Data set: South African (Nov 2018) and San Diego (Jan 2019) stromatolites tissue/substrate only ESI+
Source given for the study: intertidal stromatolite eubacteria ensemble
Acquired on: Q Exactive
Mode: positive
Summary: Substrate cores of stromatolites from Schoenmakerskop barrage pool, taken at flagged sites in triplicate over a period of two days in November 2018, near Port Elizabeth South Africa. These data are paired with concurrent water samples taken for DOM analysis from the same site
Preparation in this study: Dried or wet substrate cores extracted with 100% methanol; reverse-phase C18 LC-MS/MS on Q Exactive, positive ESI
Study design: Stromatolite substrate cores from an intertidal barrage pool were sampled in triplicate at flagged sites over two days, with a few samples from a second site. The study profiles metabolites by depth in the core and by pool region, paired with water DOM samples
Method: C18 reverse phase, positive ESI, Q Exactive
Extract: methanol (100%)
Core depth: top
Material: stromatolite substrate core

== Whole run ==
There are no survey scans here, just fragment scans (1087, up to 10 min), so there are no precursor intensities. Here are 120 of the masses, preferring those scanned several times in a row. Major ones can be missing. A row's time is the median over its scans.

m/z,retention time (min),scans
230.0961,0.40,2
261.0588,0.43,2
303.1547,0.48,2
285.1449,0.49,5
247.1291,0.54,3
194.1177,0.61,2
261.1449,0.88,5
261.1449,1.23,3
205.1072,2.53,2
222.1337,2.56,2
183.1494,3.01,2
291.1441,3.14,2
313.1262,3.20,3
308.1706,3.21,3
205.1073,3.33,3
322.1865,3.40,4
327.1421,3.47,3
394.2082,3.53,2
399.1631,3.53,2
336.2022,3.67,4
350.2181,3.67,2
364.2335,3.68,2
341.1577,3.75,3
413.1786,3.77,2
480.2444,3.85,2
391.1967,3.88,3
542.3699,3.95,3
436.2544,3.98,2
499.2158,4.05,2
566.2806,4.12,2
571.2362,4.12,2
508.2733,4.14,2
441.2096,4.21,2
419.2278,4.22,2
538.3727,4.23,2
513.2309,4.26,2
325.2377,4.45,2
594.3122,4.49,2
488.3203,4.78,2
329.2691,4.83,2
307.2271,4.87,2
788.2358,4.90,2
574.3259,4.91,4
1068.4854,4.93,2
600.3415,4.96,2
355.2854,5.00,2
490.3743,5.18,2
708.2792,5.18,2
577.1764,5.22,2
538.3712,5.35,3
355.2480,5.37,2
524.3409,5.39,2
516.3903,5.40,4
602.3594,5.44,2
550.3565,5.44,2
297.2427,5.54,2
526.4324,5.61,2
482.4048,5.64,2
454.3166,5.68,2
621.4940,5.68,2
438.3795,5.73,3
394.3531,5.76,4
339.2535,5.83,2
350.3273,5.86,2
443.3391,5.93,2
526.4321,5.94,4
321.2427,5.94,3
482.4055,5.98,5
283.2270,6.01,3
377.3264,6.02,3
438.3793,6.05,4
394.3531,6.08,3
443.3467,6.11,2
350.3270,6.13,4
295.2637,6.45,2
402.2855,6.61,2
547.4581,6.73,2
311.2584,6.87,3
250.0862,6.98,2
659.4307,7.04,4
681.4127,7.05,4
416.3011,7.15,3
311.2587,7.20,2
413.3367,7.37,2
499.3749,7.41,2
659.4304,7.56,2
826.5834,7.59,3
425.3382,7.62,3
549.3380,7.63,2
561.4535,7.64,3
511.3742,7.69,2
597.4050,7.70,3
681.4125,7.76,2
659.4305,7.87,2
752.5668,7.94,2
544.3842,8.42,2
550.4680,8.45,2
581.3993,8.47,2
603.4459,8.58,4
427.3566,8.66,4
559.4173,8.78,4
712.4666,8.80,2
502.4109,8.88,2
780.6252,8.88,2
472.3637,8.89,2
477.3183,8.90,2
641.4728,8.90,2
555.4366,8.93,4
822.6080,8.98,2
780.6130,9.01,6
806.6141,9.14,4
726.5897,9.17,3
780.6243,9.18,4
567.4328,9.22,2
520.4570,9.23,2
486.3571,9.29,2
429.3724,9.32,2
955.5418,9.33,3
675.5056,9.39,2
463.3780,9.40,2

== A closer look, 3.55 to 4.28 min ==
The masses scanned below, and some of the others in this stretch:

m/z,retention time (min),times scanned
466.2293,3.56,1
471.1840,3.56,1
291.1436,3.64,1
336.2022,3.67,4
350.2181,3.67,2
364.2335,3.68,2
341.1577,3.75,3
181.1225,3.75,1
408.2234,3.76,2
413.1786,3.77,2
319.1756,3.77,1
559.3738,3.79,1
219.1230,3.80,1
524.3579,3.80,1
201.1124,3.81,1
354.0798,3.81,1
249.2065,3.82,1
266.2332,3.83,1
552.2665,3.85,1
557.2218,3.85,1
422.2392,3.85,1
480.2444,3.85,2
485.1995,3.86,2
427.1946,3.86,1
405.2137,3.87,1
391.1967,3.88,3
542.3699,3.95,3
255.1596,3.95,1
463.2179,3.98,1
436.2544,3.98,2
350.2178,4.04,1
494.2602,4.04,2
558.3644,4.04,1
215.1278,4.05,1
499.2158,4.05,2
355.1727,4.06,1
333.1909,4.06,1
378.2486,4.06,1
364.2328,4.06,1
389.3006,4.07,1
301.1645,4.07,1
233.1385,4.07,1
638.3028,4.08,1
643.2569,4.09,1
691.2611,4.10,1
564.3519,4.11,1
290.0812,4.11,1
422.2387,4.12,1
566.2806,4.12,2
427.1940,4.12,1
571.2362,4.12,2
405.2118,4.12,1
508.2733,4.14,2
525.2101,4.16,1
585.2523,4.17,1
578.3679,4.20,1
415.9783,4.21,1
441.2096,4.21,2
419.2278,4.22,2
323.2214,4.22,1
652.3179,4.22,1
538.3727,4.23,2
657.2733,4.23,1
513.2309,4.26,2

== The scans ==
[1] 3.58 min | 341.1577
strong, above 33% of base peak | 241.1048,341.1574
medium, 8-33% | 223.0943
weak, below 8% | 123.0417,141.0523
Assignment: C15H26NaO7+; most likely C15H26O7 as [M+Na]+. No structure assigned.

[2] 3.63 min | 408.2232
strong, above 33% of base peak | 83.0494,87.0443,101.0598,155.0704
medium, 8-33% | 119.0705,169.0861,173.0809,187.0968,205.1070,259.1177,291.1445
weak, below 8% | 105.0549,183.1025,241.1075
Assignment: C18H34NO9+; most likely C18H30O9 as [M+NH4]+. No structure assigned. This ion alone may not settle the call.

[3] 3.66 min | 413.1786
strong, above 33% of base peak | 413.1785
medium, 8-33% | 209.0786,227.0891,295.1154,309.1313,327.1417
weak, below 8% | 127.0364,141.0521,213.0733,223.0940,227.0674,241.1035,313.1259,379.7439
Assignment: Elutes with scan 2, and together they fit one molecule, C18H30O9, as [M+NH4]+ there and [M+Na]+ here. The ion is then C18H30NaO9+.

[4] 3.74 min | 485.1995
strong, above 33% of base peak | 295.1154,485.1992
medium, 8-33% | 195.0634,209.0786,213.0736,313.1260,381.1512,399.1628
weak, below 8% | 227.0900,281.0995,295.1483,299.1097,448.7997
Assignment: C21H34NaO11+; most likely C21H34O11 as [M+Na]+. No structure assigned. Class: Carboxylic acids and derivatives.
Possible structures for C21H34O11 [M+Na]+ (probability): COC(=O)CC(C)OC(=O)CC(C)OC(=O)CC(C)OC(=O)CC(C)OC(=O)CC(C)O (in silico), p=0.20; other, p=0.80

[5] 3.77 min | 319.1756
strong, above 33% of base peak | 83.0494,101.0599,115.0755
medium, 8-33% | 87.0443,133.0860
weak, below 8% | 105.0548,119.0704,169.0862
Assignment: Appears at about the same time as scan 1, and together they fit one molecule, C15H26O7, as [M+Na]+ there and [M+H]+ here. That would make the ion C15H27O7+.

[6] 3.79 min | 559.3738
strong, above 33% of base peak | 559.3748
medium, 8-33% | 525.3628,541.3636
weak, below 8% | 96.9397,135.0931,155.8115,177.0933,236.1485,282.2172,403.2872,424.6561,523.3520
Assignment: Mass differences fit H2O to 541.3636, 2 H2O to 523.3520.

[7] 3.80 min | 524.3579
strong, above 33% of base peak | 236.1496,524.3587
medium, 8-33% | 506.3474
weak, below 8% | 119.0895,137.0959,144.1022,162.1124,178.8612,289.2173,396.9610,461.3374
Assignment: Ion formula probably C29H50NO7+.

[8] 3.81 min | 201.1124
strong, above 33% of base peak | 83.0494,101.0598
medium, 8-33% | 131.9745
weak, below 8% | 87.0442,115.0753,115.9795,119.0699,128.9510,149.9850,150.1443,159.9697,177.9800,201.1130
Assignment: Composition C10H17O4+; not identified further.

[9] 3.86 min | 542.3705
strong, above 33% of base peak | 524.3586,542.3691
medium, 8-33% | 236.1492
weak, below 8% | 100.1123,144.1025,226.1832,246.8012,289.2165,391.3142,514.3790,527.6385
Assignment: Mass differences fit H2O to 524.3586. Ion formula probably C29H52NO8+.

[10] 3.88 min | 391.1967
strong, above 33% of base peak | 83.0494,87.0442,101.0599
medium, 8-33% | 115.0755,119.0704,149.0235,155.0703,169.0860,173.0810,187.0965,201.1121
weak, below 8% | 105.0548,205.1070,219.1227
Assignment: C18H31O9+; most likely C18H30O9 as [M+H]+. No structure assigned. Class: Carboxylic acids and derivatives.

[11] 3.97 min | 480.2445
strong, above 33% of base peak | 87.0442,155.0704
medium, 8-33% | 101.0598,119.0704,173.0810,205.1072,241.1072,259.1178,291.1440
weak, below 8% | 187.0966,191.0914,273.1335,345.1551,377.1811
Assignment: This mass peaks at the same time as that of scan 4, and the two masses fit one molecule, C21H34O11, as [M+Na]+ there and [M+NH4]+ here. So this ion is probably C21H38NO11+.
Possible structures for C21H34O11 [M+NH4]+ (probability): COC(=O)CC(C)OC(=O)CC(C)OC(=O)CC(C)OC(=O)CC(C)OC(=O)CC(C)O (in silico), p=0.18; other, p=0.82

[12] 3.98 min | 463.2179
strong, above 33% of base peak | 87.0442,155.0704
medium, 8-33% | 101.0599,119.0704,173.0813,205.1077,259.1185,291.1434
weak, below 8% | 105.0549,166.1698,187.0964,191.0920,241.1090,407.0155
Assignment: C21H35O11+; most likely C21H34O11 as [M+H]+. No structure assigned. Class: Carboxylic acids and derivatives.

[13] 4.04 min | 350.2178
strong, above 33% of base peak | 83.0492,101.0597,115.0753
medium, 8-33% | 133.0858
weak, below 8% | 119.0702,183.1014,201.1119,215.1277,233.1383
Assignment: C16H32NO7+; most likely C16H28O7 as [M+NH4]+. No structure assigned.

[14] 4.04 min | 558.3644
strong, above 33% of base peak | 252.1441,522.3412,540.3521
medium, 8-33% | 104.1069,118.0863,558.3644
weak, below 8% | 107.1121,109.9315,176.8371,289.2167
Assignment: Mass differences fit H2O to 540.3521. [M+H]+ of C29H51NO9; probably Epicoccamide, CC(CCCCCCCCCCCCCCOC1OC(CO)C(O)C(O)C1O)C(O)=C1C(=O)C(C)N(C)C1=O or a near isomer.

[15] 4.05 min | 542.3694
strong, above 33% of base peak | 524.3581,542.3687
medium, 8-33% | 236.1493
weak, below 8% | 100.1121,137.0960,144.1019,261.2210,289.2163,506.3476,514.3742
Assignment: Ion formula probably C29H52NO8+.

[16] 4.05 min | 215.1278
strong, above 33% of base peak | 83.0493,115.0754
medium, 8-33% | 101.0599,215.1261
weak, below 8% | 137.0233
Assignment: Ion formula probably C11H19O4+.
Possible structures for C11H18O4 [M+H]+ (probability): methyl 3-(3,4-dihydro-2H-pyran-2-yloxy)-3-methylbutanoate, COC(=O)CC(C)(C)OC1CCC=CO1, p=0.27; other, p=0.73

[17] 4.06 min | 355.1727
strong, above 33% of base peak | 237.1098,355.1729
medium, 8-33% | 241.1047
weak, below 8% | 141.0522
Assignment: Comes out with scan 13, and the two masses fit one molecule, C16H28O7, as [M+NH4]+ there and [M+Na]+ here. So this ion is probably C16H28NaO7+.
Possible structures for C16H28O7 [M+Na]+ (probability): COC(=O)C(OC(=O)C(OC(=O)C(O)C(C)C)C(C)C)C(C)C, p=0.09; CCCCC(O)C(=O)OC(=O)C(CCC)OC(=O)C(O)C(C)C, p=0.03; other, p=0.88

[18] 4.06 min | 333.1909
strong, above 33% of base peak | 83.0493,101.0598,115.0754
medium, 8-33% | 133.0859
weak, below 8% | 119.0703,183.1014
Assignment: Appears at about the same time as scan 13, and together they fit one molecule, C16H28O7, as [M+NH4]+ there and [M+H]+ here. The ion is then C16H29O7+.

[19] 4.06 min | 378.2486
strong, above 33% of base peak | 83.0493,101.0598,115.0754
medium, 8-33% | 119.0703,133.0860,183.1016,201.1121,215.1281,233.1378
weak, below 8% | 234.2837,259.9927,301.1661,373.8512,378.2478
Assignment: C18H36NO7+; most likely C18H32O7 as [M+NH4]+. No structure assigned.

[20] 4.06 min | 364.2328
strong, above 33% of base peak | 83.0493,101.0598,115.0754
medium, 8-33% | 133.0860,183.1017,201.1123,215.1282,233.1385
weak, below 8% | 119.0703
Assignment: Composition C17H34NO7+; not identified further.

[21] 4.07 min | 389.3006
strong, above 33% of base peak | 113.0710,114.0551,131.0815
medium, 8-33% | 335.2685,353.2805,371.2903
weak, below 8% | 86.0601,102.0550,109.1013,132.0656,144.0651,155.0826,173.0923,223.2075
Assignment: C20H41N2O5+; most likely C20H40N2O5 as [M+H]+. No structure assigned. Class: Carboxylic acids and derivatives.

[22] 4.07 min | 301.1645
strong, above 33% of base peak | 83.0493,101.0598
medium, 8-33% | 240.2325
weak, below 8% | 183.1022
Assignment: Ion formula probably C15H25O6+.
Possible structures for C15H24O6 [M+H]+ (probability): 4,8,12-triethyl-1,5,9-trioxacyclododecane-2,6,10-trione, CCC1CC(=O)OC(CC)CC(=O)OC(CC)CC(=O)O1, p=0.10; 1,7,13-trioxacyclooctadecane-2,8,14-trione, O=C1CCCCOC(=O)CCCCOC(=O)CCCCO1, p=0.04; other, p=0.86

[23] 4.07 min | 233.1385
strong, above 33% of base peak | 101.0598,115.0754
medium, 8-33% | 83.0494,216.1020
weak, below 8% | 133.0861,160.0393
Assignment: C11H21O5+; most likely C11H20O5 as [M+H]+. No structure assigned.

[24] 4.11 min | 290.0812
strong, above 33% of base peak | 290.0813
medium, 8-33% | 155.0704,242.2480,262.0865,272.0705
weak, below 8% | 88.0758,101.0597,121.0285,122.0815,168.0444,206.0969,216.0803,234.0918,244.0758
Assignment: Mass differences fit H2O to 272.0705, CO to 262.0865, CH2O2 to 244.0758. C18H12NO3+; most likely C18H11NO3 as [M+H]+. No structure assigned.

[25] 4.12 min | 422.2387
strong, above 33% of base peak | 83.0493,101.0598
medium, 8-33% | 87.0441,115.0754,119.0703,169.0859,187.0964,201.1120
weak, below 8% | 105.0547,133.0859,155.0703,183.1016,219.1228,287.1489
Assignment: C19H36NO9+; most likely C19H32O9 as [M+NH4]+. No structure assigned.

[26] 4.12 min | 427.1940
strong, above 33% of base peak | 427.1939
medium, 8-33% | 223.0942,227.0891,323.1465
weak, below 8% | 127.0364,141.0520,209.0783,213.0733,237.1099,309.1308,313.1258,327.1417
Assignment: Comes out with scan 25, and together they fit one molecule, C19H32O9, as [M+NH4]+ there and [M+Na]+ here. That would make the ion C19H32NaO9+.

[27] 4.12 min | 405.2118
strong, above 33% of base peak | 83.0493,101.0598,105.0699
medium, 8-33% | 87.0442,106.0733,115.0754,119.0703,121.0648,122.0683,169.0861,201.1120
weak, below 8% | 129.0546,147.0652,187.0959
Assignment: Elutes with scan 25, and together they fit one molecule, C19H32O9, as [M+NH4]+ there and [M+H]+ here. So this ion is probably C19H33O9+.

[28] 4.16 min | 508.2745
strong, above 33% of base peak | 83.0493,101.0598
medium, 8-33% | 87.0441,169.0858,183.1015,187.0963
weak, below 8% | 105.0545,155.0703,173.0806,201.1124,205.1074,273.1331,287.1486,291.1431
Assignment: C23H42NO11+; most likely C23H38O11 as [M+NH4]+. No structure assigned. Class: Carboxylic acids and derivatives.

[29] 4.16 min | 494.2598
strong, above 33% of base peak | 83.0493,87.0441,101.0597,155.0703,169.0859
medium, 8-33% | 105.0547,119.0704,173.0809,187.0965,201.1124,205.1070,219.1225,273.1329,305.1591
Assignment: C22H40NO11+; most likely C22H36O11 as [M+NH4]+. No structure assigned. Class: Carboxylic acids and derivatives.

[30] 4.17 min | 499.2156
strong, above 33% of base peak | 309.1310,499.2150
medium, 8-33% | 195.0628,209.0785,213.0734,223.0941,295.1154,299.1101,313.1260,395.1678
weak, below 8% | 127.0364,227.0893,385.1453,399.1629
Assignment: Comes out with scan 29, and the two masses fit one molecule, C22H36O11, as [M+NH4]+ there and [M+Na]+ here. That would make the ion C22H36NaO11+.

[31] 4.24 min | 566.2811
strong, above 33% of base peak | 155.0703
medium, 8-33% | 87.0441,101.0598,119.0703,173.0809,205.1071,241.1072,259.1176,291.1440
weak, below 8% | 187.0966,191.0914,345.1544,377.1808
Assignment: C25H44NO13+; most likely C25H40O13 as [M+NH4]+. No structure assigned. Class: Carboxylic acids and derivatives.
Possible structures for C25H40O13 [M+NH4]+ (probability): COC(=O)CC(C)OC(=O)CC(C)OC(=O)CC(C)OC(=O)CC(C)OC(=O)CC(C)OC(=O)CC(C)O (in silico), p=0.16; other, p=0.84

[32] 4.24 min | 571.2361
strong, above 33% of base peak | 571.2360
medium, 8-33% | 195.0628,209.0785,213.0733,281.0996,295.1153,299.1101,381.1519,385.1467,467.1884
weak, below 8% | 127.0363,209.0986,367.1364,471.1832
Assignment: Appears at about the same time as scan 31, and the two masses fit one molecule, C25H40O13, as [M+NH4]+ there and [M+Na]+ here. The ion is then C25H40NaO13+.
Possible structures for C25H40O13 [M+Na]+ (probability): COC(=O)CC(C)OC(=O)CC(C)OC(=O)CC(C)OC(=O)CC(C)OC(=O)CC(C)OC(=O)CC(C)O (in silico), p=0.18; CCC(O)C(=O)OC(CC)C(=O)OC(CC)C(=O)OC(CC)C(=O)OC(CC)C(=O)OC(CC)C(=O)OC, p=0.04; other, p=0.78

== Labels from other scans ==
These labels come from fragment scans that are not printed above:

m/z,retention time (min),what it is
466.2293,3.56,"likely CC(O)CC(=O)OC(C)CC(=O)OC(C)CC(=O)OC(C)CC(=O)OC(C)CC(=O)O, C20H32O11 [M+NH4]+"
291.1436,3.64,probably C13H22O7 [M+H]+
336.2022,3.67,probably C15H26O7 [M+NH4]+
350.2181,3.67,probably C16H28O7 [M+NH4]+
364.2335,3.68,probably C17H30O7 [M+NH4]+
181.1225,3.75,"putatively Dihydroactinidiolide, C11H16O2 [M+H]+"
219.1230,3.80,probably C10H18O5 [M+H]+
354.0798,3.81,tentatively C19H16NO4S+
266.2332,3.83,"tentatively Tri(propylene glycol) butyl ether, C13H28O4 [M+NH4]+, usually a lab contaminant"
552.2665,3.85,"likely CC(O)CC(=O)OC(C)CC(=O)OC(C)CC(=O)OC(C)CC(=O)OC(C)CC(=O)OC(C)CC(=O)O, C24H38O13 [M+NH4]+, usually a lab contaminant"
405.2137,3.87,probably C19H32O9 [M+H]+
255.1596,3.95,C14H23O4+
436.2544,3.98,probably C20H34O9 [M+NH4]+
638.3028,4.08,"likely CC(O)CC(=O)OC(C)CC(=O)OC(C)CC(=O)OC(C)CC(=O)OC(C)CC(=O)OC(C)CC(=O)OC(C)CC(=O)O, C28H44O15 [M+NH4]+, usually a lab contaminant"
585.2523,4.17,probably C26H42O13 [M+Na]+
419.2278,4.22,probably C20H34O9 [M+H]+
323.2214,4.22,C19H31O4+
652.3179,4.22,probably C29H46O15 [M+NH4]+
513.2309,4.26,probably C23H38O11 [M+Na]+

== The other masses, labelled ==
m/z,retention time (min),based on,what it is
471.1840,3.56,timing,probably [M+Na]+ of the molecule that gives 466.2293 (C20H32O11)
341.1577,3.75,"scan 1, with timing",probably [M+Na]+ of the molecule that gives 319.1756 (C15H26O7)
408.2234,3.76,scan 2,probably C18H30O9 [M+NH4]+
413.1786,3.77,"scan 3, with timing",probably [M+Na]+ of the molecule that gives 408.2234 (C18H30O9)
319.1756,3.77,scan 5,probably C15H26O7 [M+H]+
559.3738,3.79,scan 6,unassigned
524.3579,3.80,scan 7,tentatively C29H50NO7+
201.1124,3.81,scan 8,C10H17O4+
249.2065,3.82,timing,"probably [M+H]+ of the molecule that gives 266.2332 (tentatively Tri(propylene glycol) butyl ether), usually a lab contaminant"
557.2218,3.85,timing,"probably [M+Na]+ of the molecule that gives 552.2665 (C24H38O13), usually a lab contaminant"
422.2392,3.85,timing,probably [M+NH4]+ of the molecule that gives 405.2137 (C19H32O9)
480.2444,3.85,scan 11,probably C21H34O11 [M+NH4]+
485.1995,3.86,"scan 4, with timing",probably [M+Na]+ of the molecule that gives 480.2444 (C21H34O11)
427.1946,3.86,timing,probably [M+Na]+ of the molecule that gives 405.2137 (C19H32O9)
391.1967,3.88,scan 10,probably C18H30O9 [M+H]+
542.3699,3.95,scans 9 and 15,tentatively C29H52NO8+
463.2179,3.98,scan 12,probably C21H34O11 [M+H]+
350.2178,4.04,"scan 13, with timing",probably [M+NH4]+ of the molecule that gives 333.1909 (C16H28O7)
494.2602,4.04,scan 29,probably C22H36O11 [M+NH4]+
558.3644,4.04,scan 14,"likely Epicoccamide or an isomer, C29H51NO9 [M+H]+"
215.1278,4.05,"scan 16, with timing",probably [M+H-H2O]+ of the molecule that gives 233.1385 (C11H20O5)
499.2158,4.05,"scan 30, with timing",probably [M+Na]+ of the molecule that gives 494.2602 (C22H36O11)
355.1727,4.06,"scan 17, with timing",probably [M+Na]+ of the molecule that gives 333.1909 (C16H28O7)
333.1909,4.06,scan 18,probably C16H28O7 [M+H]+
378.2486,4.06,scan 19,probably C18H32O7 [M+NH4]+
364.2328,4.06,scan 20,C17H34NO7+
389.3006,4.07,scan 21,probably C20H40N2O5 [M+H]+
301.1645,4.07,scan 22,tentatively C15H25O6+
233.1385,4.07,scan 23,probably C11H20O5 [M+H]+
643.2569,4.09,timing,"probably [M+Na]+ of the molecule that gives 638.3028 (C28H44O15), usually a lab contaminant"
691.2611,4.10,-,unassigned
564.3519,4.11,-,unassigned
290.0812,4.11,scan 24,probably C18H11NO3 [M+H]+
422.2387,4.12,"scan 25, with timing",probably [M+NH4]+ of the molecule that gives 405.2118 (C19H32O9)
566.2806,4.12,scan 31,probably C25H40O13 [M+NH4]+
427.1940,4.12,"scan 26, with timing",probably [M+Na]+ of the molecule that gives 405.2118 (C19H32O9)
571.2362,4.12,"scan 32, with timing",probably [M+Na]+ of the molecule that gives 566.2806 (C25H40O13)
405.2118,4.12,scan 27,probably C19H32O9 [M+H]+
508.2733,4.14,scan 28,probably C23H38O11 [M+NH4]+
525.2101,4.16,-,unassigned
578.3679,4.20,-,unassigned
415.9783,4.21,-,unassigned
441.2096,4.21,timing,probably [M+Na]+ of the molecule that gives 419.2278 (C20H34O9)
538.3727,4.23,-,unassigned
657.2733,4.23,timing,probably [M+Na]+ of the molecule that gives 652.3179 (C29H46O15)

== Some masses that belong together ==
- At 3.56 min, 2 masses probably come from one molecule, likely CC(O)CC(=O)OC(C)CC(=O)OC(C)CC(=O)OC(C)CC(=O)OC(C)CC(=O)O (C20H32O11): 466.2293 [M+NH4]+ and 471.1840 [M+Na]+.
- At 3.76 min, 2 masses probably come from one molecule, C18H30O9: 408.2234 [M+NH4]+ and 413.1786 [M+Na]+.
- At 3.77 min, 2 masses probably come from one molecule, C15H26O7: 319.1756 [M+H]+ and 341.1577 [M+Na]+.
- At 3.83 min, 2 masses probably come from one molecule, tentatively Tri(propylene glycol) butyl ether (C13H28O4), usually a lab contaminant: 266.2332 [M+NH4]+ and 249.2065 [M+H]+.
- At 3.85 min, 2 masses probably come from one molecule, likely CC(O)CC(=O)OC(C)CC(=O)OC(C)CC(=O)OC(C)CC(=O)OC(C)CC(=O)OC(C)CC(=O)O (C24H38O13), usually a lab contaminant: 552.2665 [M+NH4]+ and 557.2218 [M+Na]+.
- At 3.85 min, 2 masses probably come from one molecule, C21H34O11: 480.2444 [M+NH4]+ and 485.1995 [M+Na]+.
- At 3.87 min, 3 masses probably come from one molecule, C19H32O9: 405.2137 [M+H]+, 427.1946 [M+Na]+ and 422.2392 [M+NH4]+.
- At 4.04 min, 2 masses probably come from one molecule, C22H36O11: 494.2602 [M+NH4]+ and 499.2158 [M+Na]+.
- At 4.06 min, 3 masses probably come from one molecule, C16H28O7: 333.1909 [M+H]+, 355.1727 [M+Na]+ and 350.2178 [M+NH4]+.
- At 4.07 min, 2 masses probably come from one molecule, C11H20O5: 233.1385 [M+H]+ and 215.1278 [M+H-H2O]+.
- At 4.08 min, 2 masses probably come from one molecule, likely CC(O)CC(=O)OC(C)CC(=O)OC(C)CC(=O)OC(C)CC(=O)OC(C)CC(=O)OC(C)CC(=O)OC(C)CC(=O)O (C28H44O15), usually a lab contaminant: 638.3028 [M+NH4]+ and 643.2569 [M+Na]+.
- At 4.12 min, 2 masses probably come from one molecule, C25H40O13: 566.2806 [M+NH4]+ and 571.2362 [M+Na]+.
- At 4.12 min, 3 masses probably come from one molecule, C19H32O9: 405.2118 [M+H]+, 427.1940 [M+Na]+ and 422.2387 [M+NH4]+.
- At 4.22 min, 2 masses probably come from one molecule, C20H34O9: 419.2278 [M+H]+ and 441.2096 [M+Na]+.
- At 4.22 min, 2 masses probably come from one molecule, C29H46O15: 652.3179 [M+NH4]+ and 657.2733 [M+Na]+.